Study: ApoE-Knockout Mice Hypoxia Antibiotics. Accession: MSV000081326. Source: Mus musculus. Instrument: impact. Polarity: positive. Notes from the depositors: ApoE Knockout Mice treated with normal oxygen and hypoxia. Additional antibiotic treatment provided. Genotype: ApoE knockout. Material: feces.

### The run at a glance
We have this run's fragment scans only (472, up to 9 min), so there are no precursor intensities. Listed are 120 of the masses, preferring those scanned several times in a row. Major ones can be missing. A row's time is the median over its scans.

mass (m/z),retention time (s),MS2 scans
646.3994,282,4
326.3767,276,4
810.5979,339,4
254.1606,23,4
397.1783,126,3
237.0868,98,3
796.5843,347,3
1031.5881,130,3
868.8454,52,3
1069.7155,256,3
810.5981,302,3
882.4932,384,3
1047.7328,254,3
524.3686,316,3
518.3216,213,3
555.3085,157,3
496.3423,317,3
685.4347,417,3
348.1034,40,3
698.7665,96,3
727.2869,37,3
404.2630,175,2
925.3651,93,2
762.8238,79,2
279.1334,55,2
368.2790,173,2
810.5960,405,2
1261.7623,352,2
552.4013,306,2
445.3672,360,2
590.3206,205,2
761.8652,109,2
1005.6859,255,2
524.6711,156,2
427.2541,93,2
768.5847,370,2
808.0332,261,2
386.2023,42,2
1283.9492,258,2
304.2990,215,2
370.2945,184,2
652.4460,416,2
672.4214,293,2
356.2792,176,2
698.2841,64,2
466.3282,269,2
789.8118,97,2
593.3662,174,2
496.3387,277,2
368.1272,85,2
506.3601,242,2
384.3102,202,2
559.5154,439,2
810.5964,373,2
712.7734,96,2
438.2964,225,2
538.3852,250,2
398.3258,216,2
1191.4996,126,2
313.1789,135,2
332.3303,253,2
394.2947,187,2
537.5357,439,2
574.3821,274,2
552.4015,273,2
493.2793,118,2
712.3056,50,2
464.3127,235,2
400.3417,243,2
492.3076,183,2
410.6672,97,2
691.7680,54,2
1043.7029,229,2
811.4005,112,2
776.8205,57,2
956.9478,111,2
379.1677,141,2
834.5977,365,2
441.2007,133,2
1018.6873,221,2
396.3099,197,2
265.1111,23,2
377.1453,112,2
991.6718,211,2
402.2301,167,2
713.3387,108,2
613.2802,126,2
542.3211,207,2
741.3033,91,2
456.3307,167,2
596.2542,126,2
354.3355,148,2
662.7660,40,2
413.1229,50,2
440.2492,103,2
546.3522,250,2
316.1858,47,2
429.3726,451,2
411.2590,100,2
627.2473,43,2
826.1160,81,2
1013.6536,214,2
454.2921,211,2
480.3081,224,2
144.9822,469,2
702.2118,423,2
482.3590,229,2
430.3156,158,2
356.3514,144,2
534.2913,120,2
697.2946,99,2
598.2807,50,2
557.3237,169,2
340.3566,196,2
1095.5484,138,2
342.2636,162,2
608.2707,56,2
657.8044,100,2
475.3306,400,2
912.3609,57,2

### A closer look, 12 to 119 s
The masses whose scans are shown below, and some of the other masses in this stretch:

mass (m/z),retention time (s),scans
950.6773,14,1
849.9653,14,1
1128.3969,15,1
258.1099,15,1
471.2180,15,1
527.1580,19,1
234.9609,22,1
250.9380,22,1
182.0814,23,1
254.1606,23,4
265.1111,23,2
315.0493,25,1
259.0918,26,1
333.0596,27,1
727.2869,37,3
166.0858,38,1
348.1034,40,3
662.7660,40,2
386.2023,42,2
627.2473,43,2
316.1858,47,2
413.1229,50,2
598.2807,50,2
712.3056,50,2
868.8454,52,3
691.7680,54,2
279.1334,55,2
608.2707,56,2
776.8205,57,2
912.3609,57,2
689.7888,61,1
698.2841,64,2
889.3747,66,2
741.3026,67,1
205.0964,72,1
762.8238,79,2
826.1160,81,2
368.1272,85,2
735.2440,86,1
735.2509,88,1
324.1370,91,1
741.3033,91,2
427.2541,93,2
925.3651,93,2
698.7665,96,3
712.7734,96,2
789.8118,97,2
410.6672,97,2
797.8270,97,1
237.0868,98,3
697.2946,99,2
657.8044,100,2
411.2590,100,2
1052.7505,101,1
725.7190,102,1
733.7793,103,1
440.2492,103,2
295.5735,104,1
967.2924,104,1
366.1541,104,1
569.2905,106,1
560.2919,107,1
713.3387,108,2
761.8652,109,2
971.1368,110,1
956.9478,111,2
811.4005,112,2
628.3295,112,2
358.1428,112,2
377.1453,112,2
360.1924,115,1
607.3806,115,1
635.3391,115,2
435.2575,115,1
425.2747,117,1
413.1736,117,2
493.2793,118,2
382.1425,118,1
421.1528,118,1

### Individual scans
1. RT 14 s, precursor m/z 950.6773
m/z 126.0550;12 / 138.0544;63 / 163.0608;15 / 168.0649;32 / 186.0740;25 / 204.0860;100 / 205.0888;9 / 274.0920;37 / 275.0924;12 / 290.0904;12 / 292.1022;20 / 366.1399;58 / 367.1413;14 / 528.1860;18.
Fragments with one fitting formula: 168.0649 C8H10NO3+, 138.0544 C7H8NO2+, 126.0550 C6H8NO2+. No confident formula. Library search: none.

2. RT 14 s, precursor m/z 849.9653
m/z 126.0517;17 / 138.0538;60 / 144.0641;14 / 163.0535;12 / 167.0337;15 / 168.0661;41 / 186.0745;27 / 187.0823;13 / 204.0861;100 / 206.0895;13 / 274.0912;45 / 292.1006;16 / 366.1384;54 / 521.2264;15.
No confident formula. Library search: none.

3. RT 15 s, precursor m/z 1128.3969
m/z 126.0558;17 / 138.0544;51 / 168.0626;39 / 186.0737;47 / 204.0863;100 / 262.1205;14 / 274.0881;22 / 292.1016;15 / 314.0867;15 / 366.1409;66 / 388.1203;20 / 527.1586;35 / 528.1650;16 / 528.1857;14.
Fragments with one fitting formula: 138.0544 C7H8NO2+. No confident formula. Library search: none.

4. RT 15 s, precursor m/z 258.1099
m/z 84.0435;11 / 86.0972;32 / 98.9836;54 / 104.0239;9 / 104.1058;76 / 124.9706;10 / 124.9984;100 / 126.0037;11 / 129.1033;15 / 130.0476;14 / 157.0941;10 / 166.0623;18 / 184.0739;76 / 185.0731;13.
Composition C8H21NO6P+; not identified further. This scan alone may not settle the call.

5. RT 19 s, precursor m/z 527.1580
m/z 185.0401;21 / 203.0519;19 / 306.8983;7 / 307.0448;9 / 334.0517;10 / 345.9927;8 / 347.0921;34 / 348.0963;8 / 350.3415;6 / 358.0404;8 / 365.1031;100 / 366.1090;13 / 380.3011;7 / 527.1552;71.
C18H32NaO16+; most likely C18H32O16 as [M+Na]+. No structure assigned. (p = 0.76). Likely class: Organooxygen compounds.
Fragment ions:
  527.1552 = C18H32NaO16+ precursor
  365.1031 = C12H22NaO11+
  203.0519 = C6H12NaO6+

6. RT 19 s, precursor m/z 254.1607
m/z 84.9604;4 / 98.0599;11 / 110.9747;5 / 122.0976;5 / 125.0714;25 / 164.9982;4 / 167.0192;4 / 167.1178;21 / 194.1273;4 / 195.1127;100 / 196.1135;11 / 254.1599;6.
C11H20N5O2+; most likely C11H19N5O2 as [M+H]+. No structure assigned. This scan alone may not settle the call. (p = 0.71).
Fragment ions:
  254.1599 = C11H20N5O2+ precursor
  195.1127 = C10H15N2O2+
  194.1273 = C10H16N3O+
  167.1178 = C9H15N2O+
  125.0714 = C6H9N2O+
  98.0599 = C5H8NO+
Ranked candidates for C11H19N5O2 [M+H]+:
  Verpacamide A, NC(N)=NCCCC1NC(=O)C2CCCN2C1=O (0.25)
  not listed (0.75)

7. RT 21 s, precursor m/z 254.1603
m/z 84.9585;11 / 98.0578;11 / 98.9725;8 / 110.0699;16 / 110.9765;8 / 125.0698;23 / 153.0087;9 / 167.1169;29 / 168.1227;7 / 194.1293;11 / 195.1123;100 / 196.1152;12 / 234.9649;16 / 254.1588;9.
Ion formula probably C11H20N5O2+. (p = 0.66).
Fragment ions:
  254.1588 = C11H20N5O2+ precursor
  195.1123 = C10H15N2O2+
  167.1169 = C9H15N2O+
  125.0698 = C6H9N2O+
Ranked candidates for C11H19N5O2 [M+H]+:
  Verpacamide A, NC(N)=NCCCC1NC(=O)C2CCCN2C1=O (0.40)
  not listed (0.60)

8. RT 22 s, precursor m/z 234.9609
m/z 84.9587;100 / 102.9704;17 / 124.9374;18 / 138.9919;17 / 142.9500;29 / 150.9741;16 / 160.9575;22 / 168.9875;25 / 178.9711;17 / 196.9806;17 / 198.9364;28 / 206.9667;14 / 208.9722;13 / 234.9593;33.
Reads as inorganic or metal-containing ion. (p = 0.65)

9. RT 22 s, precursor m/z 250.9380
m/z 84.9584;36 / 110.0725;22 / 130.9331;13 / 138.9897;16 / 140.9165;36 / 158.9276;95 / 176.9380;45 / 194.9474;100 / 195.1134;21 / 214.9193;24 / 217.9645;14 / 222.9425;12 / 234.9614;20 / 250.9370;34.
Reads as inorganic or metal-containing ion. (p = 0.80)

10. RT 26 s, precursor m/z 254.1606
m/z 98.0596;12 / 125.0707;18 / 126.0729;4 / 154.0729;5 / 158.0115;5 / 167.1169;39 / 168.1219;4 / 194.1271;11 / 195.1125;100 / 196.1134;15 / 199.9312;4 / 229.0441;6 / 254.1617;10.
C11H20N5O2+; most likely C11H19N5O2 as [M+H]+. No structure assigned. This scan alone may not settle the call. (p = 0.71).
Fragment ions:
  254.1617 = C11H20N5O2+ precursor
  195.1125 = C10H15N2O2+
  167.1169 = C9H15N2O+
  125.0707 = C6H9N2O+
  98.0596 = C5H8NO+
Ranked candidates for C11H19N5O2 [M+H]+:
  Verpacamide A, NC(N)=NCCCC1NC(=O)C2CCCN2C1=O (0.28)
  not listed (0.72)

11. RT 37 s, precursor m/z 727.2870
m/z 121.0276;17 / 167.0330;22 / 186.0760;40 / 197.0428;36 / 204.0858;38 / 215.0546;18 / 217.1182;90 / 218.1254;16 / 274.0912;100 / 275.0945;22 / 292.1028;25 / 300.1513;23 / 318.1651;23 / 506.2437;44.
No confident formula. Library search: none.

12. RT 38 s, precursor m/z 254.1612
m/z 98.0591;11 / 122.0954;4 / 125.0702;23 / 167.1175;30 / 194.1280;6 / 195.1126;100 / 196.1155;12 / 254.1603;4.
[M+H]+ of C11H19N5O2; a weak lead is Verpacamide A, NC(N)=NCCCC1NC(=O)C2CCCN2C1=O or something close to it. (p = 0.68). Likely class: Carboxylic acids and derivatives.
Fragment ions:
  254.1603 = C11H20N5O2+ precursor
  195.1126 = C10H15N2O2+
  194.1280 = C10H16N3O+
  167.1175 = C9H15N2O+
  125.0702 = C6H9N2O+
  122.0954 = C8H12N+
  98.0591 = C5H8NO+

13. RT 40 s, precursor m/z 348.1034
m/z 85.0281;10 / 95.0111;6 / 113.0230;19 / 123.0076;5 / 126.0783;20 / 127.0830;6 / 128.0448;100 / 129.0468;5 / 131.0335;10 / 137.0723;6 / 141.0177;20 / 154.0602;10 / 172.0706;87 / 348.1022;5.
Likely Cc1ncc([N+](=O)[O-])n1CCOC1OC(C(=O)O)C(O)C(O)C1O or a close isomer (C12H17N3O9, [M+H]+). (p = 0.76). Likely class: Organooxygen compounds.
Fragment ions:
  348.1022 = C12H18N3O9+ precursor
  172.0706 = C6H10N3O3+
  154.0602 = C6H8N3O2+
  141.0177 = C6H5O4+
  131.0335 = C5H7O4+
  128.0448 = C4H6N3O2+
  113.0230 = C5H5O3+
  85.0281 = C4H5O2+

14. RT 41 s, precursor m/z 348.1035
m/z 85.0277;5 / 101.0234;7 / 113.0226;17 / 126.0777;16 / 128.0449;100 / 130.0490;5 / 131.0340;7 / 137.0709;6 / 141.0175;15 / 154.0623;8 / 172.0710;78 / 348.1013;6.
Likely Cc1ncc([N+](=O)[O-])n1CCOC1OC(C(=O)O)C(O)C(O)C1O or a close isomer (C12H17N3O9, [M+H]+). (p = 0.77). Likely class: Organooxygen compounds.
Fragment ions:
  348.1013 = C12H18N3O9+ precursor
  172.0710 = C6H10N3O3+
  141.0175 = C6H5O4+
  137.0709 = C7H9N2O+
  131.0340 = C5H7O4+
  128.0449 = C4H6N3O2+
  113.0226 = C5H5O3+
  101.0234 = C4H5O3+
  85.0277 = C4H5O2+

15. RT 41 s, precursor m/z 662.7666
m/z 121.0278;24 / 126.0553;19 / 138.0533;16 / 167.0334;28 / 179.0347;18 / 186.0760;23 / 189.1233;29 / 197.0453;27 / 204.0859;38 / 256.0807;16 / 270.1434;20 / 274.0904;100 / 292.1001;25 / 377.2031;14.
Fragments with one fitting formula: 126.0553 C6H8NO2+. No confident formula. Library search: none.

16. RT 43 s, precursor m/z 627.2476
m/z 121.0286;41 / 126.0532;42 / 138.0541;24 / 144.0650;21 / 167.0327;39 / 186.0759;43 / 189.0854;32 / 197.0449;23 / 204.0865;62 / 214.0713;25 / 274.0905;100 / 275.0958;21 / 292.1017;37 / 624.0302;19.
Fragments with one fitting formula: 144.0650 C6H10NO3+. No confident formula. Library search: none.

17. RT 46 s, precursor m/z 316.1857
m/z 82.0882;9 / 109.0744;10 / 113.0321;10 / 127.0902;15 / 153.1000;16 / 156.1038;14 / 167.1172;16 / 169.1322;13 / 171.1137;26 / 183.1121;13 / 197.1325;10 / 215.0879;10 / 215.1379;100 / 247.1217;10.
C14H26N3O5+; most likely C14H25N3O5 as [M+H]+. No structure assigned. (p = 0.77).
Fragment ions:
  215.1379 = C10H19N2O3+
  183.1121 = C9H15N2O2+
  169.1322 = C9H17N2O+
  167.1172 = C9H15N2O+

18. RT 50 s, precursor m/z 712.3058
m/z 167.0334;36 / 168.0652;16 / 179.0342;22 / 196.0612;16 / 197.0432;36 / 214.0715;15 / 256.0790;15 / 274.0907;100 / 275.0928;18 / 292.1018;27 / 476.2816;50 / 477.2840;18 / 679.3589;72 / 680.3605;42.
Fragments with one fitting formula: 168.0652 C8H10NO3+. No confident formula. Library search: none.

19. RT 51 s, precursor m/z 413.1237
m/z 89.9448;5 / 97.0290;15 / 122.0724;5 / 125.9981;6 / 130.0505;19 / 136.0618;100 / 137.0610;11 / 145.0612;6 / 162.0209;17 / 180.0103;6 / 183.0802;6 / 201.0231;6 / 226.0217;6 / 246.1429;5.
C15H21N6O6S+; most likely C15H20N6O6S as [M+H]+. No structure assigned. This scan alone may not settle the call. (p = 0.80).
Fragment ions:
  201.0231 = C9H5N4S+
  180.0103 = C8H6NO2S+
  162.0209 = C5H8NO3S+
  145.0612 = C5H9N2O3+
  136.0618 = C5H6N5+
  130.0505 = C5H8NO3+
  97.0290 = C5H5O2+
Ranked candidates for C15H20N6O6S [M+H]+:
  CC(=O)NC(CSCC1OC(n2cnc3c(N)ncnc32)C(O)C1O)C(=O)O (in silico) (0.14)
  not listed (0.86)

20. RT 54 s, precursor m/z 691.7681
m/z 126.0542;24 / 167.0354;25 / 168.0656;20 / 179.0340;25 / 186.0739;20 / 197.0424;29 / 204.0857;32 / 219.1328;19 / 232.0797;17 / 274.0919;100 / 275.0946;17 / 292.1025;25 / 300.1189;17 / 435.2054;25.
Fragments with one fitting formula: 168.0656 C8H10NO3+. No confident formula. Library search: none.

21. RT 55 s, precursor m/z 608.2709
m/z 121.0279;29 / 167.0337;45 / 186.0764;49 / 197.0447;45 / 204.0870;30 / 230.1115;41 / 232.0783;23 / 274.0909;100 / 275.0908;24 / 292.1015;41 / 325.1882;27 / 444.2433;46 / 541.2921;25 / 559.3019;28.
No confident formula. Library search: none.

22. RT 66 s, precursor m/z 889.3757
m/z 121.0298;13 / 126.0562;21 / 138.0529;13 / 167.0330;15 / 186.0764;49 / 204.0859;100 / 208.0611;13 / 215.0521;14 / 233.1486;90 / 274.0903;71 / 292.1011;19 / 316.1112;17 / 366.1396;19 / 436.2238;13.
Ion formula probably C35H61N4O22+. This scan alone may not settle the call. (p = 0.69).
Fragment ions:
  366.1396 = C14H24NO10+
  316.1112 = C24H14N+
  292.1011 = C11H18NO8+
  233.1486 = C10H21N2O4+
  215.0521 = C7H9N3O5+•
  204.0859 = C8H14NO5+
  186.0764 = C8H12NO4+
  167.0330 = C8H7O4+
  138.0529 = C5H6N4O+•

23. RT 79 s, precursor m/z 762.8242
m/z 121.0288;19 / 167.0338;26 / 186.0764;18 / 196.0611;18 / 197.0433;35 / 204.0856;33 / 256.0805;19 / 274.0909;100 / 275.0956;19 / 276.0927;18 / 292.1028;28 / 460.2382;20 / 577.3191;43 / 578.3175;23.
No confident formula. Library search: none.

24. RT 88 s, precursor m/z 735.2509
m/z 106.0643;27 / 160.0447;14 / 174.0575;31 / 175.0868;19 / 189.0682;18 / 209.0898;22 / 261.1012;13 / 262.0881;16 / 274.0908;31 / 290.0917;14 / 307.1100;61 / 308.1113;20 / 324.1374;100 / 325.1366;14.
Ion formula probably C32H43N6O10S2+. (p = 0.89). Likely class: Carboxylic acids and derivatives.
Fragment ions:
  274.0908 = C11H16NO7+
  189.0682 = C7H13N2O2S+
  175.0868 = C10H11N2O+
  174.0575 = C7H12NO2S+
  106.0643 = C7H8N+

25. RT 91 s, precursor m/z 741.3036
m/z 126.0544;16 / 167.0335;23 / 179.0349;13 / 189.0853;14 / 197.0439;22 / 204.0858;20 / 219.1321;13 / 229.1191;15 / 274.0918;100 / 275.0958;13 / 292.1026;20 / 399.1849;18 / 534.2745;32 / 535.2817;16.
Fragments with one fitting formula: 126.0544 C6H8NO2+. No confident formula. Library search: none.

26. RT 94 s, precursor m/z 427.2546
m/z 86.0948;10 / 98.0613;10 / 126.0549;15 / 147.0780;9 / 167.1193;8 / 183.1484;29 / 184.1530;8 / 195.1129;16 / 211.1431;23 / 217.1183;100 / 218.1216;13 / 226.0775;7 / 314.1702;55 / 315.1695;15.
Ion formula probably C20H35N4O6+. (p = 0.85).
Fragment ions:
  315.1695 = C18H23N2O3+
  314.1702 = C14H24N3O5+
  217.1183 = C9H17N2O4+
  211.1431 = C11H19N2O2+
  195.1129 = C10H15N2O2+
  183.1484 = C10H19N2O+
  126.0549 = C6H8NO2+
Ranked candidates for C20H34N4O6 [M+H]+:
  CC(C)CC(N)C(=O)N1CCCC1C(=O)N1CCCC1C(=O)NC(C(=O)O)C(C)O (in silico) (0.06)
  CCC(C)C(N)C(=O)N1CCCC1C(=O)N1CCCC1C(=O)NC(C(=O)O)C(C)O (in silico) (0.05)
  not listed (0.89)

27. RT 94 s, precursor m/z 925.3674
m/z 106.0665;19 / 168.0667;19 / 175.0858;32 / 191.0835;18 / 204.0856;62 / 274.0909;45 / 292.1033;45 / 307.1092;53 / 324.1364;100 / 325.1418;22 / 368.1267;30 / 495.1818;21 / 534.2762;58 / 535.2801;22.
No confident formula. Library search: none.

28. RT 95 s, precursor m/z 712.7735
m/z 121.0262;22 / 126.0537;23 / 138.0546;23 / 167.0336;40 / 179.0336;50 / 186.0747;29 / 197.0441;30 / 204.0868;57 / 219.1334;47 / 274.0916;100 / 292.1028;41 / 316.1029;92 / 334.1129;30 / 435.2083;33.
Fragments with one fitting formula: 138.0546 C7H8NO2+. No confident formula. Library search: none.

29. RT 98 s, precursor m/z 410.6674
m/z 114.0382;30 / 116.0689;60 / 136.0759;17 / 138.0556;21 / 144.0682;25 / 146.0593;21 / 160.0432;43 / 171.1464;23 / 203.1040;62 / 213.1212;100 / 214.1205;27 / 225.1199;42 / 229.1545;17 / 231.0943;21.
Fragments with one fitting formula: 136.0759 C8H10NO+. Often a marker: 136.0759 (tyrosine immonium); isomers are possible. No confident formula. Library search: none.

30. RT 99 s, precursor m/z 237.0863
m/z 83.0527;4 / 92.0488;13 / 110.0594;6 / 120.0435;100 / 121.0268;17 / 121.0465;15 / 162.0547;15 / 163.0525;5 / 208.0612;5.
[M+H]+ of C11H12N2O4; best candidate, uncertain: 2-[(4-acetamidobenzoyl)amino]acetic acid, CC(=O)Nc1ccc(C(=O)NCC(=O)O)cc1. (p = 0.68). Likely class: Benzene and substituted derivatives. This scan alone may not settle the call.
Fragment ions:
  162.0547 = C9H8NO2+
  120.0435 = C7H6NO+
  110.0594 = C6H8NO+
  92.0488 = C6H6N+
Ranked candidates for C11H12N2O4 [M+H]+:
  2-[(4-acetamidobenzoyl)amino]acetic acid, CC(=O)Nc1ccc(C(=O)NCC(=O)O)cc1 (0.68)
  not listed (0.32)

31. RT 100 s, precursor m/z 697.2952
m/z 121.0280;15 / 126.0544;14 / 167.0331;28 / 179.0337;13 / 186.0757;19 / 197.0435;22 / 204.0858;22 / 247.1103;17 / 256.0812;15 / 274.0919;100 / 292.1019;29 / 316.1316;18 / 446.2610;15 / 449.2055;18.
Fragments with one fitting formula: 126.0544 C6H8NO2+. No confident formula. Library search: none.

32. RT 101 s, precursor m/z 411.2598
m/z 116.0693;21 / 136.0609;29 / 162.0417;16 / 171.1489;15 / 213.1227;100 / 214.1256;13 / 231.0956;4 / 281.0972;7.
[M+H]+ of C20H34N4O5; a weak lead is CC(C)C(N)C(=O)NC(C(=O)N1CCCC1C(=O)N1CCCC1C(=O)O)C(C)C or something close to it. (p = 0.61). Likely class: Polypeptides.
Fragment ions:
  213.1227 = C10H17N2O3+
  171.1489 = C9H19N2O+
  162.0417 = C8H6N2O2+•
  136.0609 = C4H10NO4+

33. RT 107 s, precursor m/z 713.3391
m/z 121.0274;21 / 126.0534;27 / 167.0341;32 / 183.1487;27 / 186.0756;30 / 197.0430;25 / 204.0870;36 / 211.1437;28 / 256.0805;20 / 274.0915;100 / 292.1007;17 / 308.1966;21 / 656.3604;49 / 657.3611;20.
No confident formula. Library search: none.

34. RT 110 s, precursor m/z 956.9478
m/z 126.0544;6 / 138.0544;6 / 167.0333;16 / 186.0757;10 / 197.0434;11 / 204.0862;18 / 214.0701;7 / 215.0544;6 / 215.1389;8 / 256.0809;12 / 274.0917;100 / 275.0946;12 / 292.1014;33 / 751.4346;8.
Fragments with one fitting formula: 138.0544 C7H8NO2+, 126.0544 C6H8NO2+. No confident formula. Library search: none.

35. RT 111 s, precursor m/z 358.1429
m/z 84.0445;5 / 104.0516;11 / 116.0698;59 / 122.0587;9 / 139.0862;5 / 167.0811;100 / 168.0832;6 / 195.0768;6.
C15H24N3O5S+; most likely C15H23N3O5S as [M+H]+. No structure assigned. (p = 0.84).
Fragment ions:
  167.0811 = C8H11N2O2+
  139.0862 = C7H11N2O+
  122.0587 = C7H8NO+
  116.0698 = C5H10NO2+
  104.0516 = C4H10NS+
  84.0445 = C4H6NO+
Ranked candidates:
  CSCCC(NC(=O)C1CCC(=O)N1)C(=O)N1CCCC1C(=O)O as [M+H]+ (in silico) (0.20)
  Glu-Met-Pro, CSCCC(NC(=O)C(N)CCC(=O)O)C(=O)N1CCCC1C(=O)O as [M+H-H2O]+ (0.04)
  not listed (0.76)

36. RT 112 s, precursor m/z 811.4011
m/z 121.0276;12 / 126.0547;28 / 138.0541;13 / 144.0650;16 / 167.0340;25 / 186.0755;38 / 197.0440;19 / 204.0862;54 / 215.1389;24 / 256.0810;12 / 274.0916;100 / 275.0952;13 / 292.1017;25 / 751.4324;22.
Fragments with one fitting formula: 144.0650 C6H10NO3+, 126.0547 C6H8NO2+. No confident formula. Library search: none.

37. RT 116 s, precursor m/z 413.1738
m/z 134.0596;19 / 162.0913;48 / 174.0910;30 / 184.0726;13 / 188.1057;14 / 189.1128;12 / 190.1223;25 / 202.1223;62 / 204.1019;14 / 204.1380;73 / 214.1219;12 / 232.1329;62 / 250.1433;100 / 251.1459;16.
Ion formula probably C19H29N2O6S+. This scan alone may not settle the call. (p = 0.77).
Fragment ions:
  250.1433 = C14H20NO3+
  232.1329 = C14H18NO2+
  214.1219 = C14H16NO+
  204.1380 = C13H18NO+
  204.1019 = C12H14NO2+
  202.1223 = C13H16NO+
  190.1223 = C12H16NO+
  188.1057 = C12H14NO+
  174.0910 = C11H12NO+
  162.0913 = C10H12NO+
  134.0596 = C8H8NO+

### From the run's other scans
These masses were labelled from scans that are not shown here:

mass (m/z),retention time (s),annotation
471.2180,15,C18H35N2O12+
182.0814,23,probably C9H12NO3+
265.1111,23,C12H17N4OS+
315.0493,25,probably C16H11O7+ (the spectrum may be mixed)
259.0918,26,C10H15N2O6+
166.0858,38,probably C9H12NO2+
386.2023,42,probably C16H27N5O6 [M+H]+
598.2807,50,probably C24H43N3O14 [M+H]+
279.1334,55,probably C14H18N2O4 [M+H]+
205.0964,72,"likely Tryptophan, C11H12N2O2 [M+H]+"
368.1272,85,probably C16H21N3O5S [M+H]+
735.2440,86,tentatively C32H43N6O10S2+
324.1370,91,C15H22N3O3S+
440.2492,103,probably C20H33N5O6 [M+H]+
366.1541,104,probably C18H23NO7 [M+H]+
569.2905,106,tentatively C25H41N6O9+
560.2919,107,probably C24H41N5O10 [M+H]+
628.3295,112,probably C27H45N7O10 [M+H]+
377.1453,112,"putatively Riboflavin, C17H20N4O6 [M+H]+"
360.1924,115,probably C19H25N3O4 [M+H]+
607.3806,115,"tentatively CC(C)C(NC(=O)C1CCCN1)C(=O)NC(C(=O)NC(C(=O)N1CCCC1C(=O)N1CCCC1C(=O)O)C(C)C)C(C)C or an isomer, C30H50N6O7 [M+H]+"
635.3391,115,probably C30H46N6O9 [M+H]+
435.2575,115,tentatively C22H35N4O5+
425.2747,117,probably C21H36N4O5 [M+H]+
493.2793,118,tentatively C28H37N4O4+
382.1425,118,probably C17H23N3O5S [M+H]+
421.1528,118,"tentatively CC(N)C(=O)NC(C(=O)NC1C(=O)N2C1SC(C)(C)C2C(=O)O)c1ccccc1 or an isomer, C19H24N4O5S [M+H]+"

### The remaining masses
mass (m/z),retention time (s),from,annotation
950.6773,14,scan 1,unassigned
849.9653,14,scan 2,unassigned
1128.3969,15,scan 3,unassigned
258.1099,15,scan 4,probably C8H21NO6P+
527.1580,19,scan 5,probably C18H32O16 [M+Na]+
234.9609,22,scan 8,probably an inorganic or metal-containing ion
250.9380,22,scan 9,probably an inorganic or metal-containing ion
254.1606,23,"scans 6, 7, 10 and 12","tentatively Verpacamide A or an isomer, C11H19N5O2 [M+H]+"
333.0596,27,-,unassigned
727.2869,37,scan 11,unassigned
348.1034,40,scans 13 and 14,"likely Cc1ncc([N+](=O)[O-])n1CCOC1OC(C(=O)O)C(O)C(O)C1O or an isomer, C12H17N3O9 [M+H]+"
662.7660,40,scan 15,unassigned
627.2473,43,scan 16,unassigned
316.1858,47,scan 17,probably C14H25N3O5 [M+H]+
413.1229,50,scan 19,probably C15H20N6O6S [M+H]+
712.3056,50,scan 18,unassigned
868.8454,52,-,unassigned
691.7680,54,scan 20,unassigned
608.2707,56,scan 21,unassigned
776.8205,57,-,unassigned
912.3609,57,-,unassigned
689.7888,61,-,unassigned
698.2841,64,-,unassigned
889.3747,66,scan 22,tentatively C35H61N4O22+
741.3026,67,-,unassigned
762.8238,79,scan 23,unassigned
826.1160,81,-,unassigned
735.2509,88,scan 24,tentatively C32H43N6O10S2+
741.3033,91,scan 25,unassigned
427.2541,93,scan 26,tentatively C20H35N4O6+
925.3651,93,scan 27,unassigned
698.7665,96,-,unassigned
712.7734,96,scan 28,unassigned
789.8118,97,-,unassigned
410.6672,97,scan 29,unassigned
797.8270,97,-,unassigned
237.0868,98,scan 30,"tentatively 2-[(4-acetamidobenzoyl)amino]acetic acid, C11H12N2O4 [M+H]+"
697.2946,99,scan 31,unassigned
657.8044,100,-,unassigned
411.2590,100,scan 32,"tentatively CC(C)C(N)C(=O)NC(C(=O)N1CCCC1C(=O)N1CCCC1C(=O)O)C(C)C or an isomer, C20H34N4O5 [M+H]+"
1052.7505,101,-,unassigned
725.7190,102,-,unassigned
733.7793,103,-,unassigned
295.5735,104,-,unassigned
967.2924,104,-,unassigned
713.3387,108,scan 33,unassigned
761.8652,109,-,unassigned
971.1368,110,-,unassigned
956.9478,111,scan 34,unassigned
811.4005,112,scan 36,unassigned
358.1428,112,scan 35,probably C15H23N3O5S [M+H]+
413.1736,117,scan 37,tentatively C19H29N2O6S+